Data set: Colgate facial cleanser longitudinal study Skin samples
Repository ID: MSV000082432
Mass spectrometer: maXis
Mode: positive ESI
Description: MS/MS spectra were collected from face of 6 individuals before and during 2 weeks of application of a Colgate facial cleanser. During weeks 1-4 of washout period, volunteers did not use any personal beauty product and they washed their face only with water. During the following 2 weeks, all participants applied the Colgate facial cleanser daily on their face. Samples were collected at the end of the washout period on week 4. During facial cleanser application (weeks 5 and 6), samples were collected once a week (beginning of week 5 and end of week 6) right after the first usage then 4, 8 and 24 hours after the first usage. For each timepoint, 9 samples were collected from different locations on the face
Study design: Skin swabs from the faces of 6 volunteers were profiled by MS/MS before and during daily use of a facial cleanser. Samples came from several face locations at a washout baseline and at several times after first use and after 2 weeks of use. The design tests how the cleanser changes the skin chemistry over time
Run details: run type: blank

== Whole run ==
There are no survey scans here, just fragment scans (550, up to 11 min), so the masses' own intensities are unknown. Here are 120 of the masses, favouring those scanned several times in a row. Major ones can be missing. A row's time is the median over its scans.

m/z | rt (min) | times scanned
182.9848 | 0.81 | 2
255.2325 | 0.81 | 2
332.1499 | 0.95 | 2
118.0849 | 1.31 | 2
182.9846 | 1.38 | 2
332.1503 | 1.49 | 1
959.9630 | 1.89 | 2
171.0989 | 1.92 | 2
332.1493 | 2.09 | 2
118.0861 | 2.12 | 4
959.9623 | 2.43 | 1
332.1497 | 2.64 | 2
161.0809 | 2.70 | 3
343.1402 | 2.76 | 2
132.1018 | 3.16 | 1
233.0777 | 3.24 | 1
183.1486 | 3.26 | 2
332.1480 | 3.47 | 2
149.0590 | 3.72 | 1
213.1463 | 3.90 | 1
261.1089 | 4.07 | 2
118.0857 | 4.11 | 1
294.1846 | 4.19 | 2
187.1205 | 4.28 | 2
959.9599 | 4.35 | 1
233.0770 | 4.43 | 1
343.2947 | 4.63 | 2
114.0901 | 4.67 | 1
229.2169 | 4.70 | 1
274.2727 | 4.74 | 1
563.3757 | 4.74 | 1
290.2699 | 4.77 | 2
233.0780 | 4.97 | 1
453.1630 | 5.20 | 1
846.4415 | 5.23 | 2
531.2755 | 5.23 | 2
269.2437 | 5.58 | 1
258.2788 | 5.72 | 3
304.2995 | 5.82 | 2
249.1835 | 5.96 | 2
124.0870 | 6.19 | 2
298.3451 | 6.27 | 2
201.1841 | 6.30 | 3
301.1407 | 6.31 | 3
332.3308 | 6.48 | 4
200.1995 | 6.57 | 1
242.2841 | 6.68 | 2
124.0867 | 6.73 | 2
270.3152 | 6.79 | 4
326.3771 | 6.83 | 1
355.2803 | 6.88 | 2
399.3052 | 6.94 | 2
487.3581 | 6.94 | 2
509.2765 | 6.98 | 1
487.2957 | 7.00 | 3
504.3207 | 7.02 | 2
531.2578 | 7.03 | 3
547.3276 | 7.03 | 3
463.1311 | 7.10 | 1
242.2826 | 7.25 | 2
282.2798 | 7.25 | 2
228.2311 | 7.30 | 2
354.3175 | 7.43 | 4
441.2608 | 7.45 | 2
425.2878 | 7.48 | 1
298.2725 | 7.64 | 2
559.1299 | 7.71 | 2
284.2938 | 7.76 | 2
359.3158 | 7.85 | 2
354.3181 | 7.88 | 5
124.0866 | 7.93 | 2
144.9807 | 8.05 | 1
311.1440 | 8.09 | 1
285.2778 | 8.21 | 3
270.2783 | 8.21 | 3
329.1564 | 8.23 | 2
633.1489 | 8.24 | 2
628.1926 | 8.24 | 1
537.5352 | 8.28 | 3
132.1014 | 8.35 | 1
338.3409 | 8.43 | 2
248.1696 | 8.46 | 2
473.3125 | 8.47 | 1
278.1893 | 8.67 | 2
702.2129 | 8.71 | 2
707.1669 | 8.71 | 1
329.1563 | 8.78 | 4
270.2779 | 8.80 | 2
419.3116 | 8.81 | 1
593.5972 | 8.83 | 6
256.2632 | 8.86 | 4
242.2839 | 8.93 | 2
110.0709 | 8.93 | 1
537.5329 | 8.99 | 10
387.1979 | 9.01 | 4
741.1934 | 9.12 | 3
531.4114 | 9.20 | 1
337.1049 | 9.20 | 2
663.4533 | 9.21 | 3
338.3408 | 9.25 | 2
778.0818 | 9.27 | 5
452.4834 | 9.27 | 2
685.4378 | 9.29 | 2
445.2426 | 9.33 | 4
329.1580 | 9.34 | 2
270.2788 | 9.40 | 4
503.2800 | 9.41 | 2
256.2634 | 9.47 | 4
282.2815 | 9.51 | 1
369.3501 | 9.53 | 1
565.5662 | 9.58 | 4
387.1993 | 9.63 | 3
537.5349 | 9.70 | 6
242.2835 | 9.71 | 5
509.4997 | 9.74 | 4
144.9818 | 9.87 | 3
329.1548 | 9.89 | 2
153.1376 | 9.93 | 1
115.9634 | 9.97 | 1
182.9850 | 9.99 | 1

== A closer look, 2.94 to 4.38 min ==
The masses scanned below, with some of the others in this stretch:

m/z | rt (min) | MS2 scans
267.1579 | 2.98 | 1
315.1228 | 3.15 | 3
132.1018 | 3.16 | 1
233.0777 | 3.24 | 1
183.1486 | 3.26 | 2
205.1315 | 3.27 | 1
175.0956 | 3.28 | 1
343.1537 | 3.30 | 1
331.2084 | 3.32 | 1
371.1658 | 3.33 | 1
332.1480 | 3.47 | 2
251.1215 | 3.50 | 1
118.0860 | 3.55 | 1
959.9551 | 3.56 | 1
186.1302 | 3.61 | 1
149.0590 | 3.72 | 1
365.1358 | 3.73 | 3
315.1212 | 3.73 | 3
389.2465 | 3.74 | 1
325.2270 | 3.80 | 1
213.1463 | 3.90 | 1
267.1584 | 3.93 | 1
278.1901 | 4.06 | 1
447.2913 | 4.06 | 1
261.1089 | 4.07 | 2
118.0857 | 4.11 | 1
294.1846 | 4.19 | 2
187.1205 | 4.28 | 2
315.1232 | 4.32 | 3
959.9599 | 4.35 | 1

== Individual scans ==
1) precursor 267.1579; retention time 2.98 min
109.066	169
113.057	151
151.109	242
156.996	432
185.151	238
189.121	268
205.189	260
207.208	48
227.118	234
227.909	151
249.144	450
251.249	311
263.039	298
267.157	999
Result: The ion is C15H23O4+. This scan alone may not settle the call.

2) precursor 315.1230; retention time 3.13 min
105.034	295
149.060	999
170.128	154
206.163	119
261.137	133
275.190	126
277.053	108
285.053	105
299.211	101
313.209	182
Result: [M+H]+ of C18H18O5, probably Diethylene glycol dibenzoate, O=C(OCCOCCOC(=O)c1ccccc1)c1ccccc1.
Peak assignments: m/z 149.060 C9H9O2+; m/z 105.034 C7H5O+ benzoyl
Ranked candidates for C18H18O5 [M+H]+: 82% Diethylene glycol dibenzoate, O=C(OCCOCCOC(=O)c1ccccc1)c1ccccc1; 18% none of these

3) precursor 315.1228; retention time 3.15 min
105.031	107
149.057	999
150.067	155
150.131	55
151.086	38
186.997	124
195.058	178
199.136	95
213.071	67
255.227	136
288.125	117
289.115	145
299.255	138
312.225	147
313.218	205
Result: Ion formula probably C18H19O5+. Some main peaks are unassigned, so the spectrum may be mixed.

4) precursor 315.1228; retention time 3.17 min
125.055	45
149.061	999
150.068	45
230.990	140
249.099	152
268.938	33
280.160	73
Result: Ion formula probably C18H19O5+. This scan alone may not settle the call.

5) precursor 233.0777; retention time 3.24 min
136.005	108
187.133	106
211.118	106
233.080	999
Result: The ion is C11H14NaO4+. This scan alone may not settle the call.

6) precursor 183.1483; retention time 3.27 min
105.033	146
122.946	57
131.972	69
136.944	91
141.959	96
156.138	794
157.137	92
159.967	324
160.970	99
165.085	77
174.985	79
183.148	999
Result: The ion is C10H19N2O+. This scan alone may not settle the call.

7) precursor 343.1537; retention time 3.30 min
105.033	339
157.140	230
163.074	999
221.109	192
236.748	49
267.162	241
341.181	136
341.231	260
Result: [M+H]+ of C20H22O5, probably Di(propylene glycol) dibenzoate, CC(COCC(C)OC(=O)c1ccccc1)OC(=O)c1ccccc1. Likely class: Benzene and substituted derivatives.
Peak assignments: m/z 163.074 C10H11O2+; m/z 105.033 C7H5O+ benzoyl
Ranked candidates for C20H22O5 [M+H]+: 76% Di(propylene glycol) dibenzoate, CC(COCC(C)OC(=O)c1ccccc1)OC(=O)c1ccccc1; 10% 3-(3-benzoyloxypropoxy)propyl benzoate, O=C(OCCCOCCCOC(=O)c1ccccc1)c1ccccc1; 9% 2-(2-benzoyloxypropoxy)propyl benzoate, CC(COC(=O)c1ccccc1)OCC(C)OC(=O)c1ccccc1; 5% none of these

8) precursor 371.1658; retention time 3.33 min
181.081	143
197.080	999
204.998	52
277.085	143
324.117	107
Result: Ion formula probably C16H28NaO8+. Another ion of the same compound would help confirm this.
Peak assignments: m/z 197.080 C10H13O4+

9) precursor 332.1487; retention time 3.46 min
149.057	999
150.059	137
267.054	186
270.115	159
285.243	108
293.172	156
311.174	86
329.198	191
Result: Ion formula probably C18H22NO5+. Some main peaks are unassigned, so the spectrum may be mixed.

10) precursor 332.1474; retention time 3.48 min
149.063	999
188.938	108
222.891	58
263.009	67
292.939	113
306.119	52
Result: Ion formula probably C18H22NO5+. This scan alone may not settle the call. Some main peaks are unassigned, so the spectrum may be mixed.

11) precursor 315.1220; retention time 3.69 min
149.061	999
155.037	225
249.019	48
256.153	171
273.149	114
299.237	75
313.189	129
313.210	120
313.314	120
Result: Ion formula probably C18H19O5+. This scan alone may not settle the call. Some main peaks are unassigned, so the spectrum may be mixed.

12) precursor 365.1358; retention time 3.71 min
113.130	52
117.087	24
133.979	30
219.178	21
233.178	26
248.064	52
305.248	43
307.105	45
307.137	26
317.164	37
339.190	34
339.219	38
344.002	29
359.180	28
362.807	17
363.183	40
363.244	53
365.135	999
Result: Ion formula probably C20H22NaO5+. Another ion of the same compound would help confirm this.

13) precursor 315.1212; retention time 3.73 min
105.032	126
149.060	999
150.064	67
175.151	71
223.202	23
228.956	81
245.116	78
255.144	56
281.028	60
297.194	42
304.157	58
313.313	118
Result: Likely formula C18H18O5 ([M+H]+, ion C18H19O5+). This scan alone may not settle the call.
Peak assignments: m/z 245.116 C15H17O3+; m/z 149.060 C9H9O2+; m/z 105.032 C7H5O+

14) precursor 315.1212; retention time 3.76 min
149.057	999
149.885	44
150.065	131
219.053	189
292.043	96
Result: The ion is C18H19O5+. This scan alone may not settle the call. Some main peaks are unassigned, so the spectrum may be mixed.

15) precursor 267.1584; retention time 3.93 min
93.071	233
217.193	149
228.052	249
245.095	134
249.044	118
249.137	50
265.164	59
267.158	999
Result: Ion formula probably C15H23O4+.

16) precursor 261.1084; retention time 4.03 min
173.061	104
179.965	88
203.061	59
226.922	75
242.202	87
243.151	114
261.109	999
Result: Ion formula probably C13H18NaO4+. This scan alone may not settle the call.

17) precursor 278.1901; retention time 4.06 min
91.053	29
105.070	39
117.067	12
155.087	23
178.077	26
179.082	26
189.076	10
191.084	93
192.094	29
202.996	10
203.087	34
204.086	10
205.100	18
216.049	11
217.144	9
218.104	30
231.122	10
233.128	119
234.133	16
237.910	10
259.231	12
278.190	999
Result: The ion is C20H24N+. This scan alone may not settle the call.

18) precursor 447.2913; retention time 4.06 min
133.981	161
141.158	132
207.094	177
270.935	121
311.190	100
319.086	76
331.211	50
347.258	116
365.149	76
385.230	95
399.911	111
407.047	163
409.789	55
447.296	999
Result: Ion formula probably C21H44NaO8+. Another ion of the same compound would help confirm this.

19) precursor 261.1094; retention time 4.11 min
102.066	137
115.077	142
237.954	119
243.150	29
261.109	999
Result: Ion formula probably C13H18NaO4+. This scan alone may not settle the call.

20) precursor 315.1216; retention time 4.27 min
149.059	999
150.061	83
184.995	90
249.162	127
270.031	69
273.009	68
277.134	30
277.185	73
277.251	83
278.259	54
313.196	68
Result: Ion formula probably C18H19O5+.
Peak assignments: m/z 149.059 C9H9O2+
Ranked candidates for C18H18O5 [M+H]+: 20% Diethylene glycol dibenzoate, O=C(OCCOCCOC(=O)c1ccccc1)c1ccccc1; 80% none of these

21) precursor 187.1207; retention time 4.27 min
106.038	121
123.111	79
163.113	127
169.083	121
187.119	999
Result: The ion is C10H16N2Na+. Another ion of the same compound would help confirm this.

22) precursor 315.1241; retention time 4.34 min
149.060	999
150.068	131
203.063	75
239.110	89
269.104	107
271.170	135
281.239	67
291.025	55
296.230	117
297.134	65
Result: [M+H]+ of C18H18O5, probably Diethylene glycol dibenzoate, O=C(OCCOCCOC(=O)c1ccccc1)c1ccccc1. This scan alone may not settle the call.
Peak assignments: m/z 149.060 C9H9O2+
Ranked candidates for C18H18O5 [M+H]+: 76% Diethylene glycol dibenzoate, O=C(OCCOCCOC(=O)c1ccccc1)c1ccccc1; 24% none of these

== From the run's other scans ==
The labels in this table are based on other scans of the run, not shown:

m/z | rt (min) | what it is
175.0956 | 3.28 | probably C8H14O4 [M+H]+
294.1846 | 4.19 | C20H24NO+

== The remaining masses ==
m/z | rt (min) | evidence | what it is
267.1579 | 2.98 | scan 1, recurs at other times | probably C15H23O4+ (perhaps background, or a peak's tail)
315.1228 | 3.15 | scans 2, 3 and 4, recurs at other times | likely Diethylene glycol dibenzoate, C18H18O5 [M+H]+, usually a lab contaminant (perhaps background, or a peak's tail)
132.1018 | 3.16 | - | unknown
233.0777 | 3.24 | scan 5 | probably C11H14NaO4+
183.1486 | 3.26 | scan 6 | probably C10H19N2O+
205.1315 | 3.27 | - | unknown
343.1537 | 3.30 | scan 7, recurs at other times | likely Di(propylene glycol) dibenzoate, C20H22O5 [M+H]+, usually a lab contaminant (perhaps background, or a peak's tail)
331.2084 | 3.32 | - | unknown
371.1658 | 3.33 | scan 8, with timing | probably [2M+Na]+ of the molecule that gives 175.0956 (C8H14O4)
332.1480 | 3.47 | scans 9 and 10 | tentatively C18H22NO5+ (the spectrum may be mixed)
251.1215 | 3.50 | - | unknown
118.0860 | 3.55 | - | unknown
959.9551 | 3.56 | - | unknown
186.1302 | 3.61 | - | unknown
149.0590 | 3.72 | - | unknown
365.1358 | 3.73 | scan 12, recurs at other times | tentatively C20H22NaO5+ (perhaps background, or a peak's tail)
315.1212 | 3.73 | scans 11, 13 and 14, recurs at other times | probably C18H18O5 [M+H]+ (perhaps background, or a peak's tail)
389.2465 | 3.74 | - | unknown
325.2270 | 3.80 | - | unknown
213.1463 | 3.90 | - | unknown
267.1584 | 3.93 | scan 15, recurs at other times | tentatively C15H23O4+ (perhaps background, or a peak's tail)
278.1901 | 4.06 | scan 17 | probably C20H24N+
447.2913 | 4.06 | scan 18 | tentatively C21H44NaO8+
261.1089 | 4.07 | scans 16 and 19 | tentatively C13H18NaO4+
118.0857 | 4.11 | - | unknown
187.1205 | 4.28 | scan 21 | probably C10H16N2Na+
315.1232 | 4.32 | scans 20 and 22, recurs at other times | likely Diethylene glycol dibenzoate, C18H18O5 [M+H]+, usually a lab contaminant (perhaps background, or a peak's tail)
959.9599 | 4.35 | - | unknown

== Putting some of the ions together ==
- At 3.28 min, 2 masses probably come from one molecule, C8H14O4: 175.0956 [M+H]+ and 371.1658 [2M+Na]+.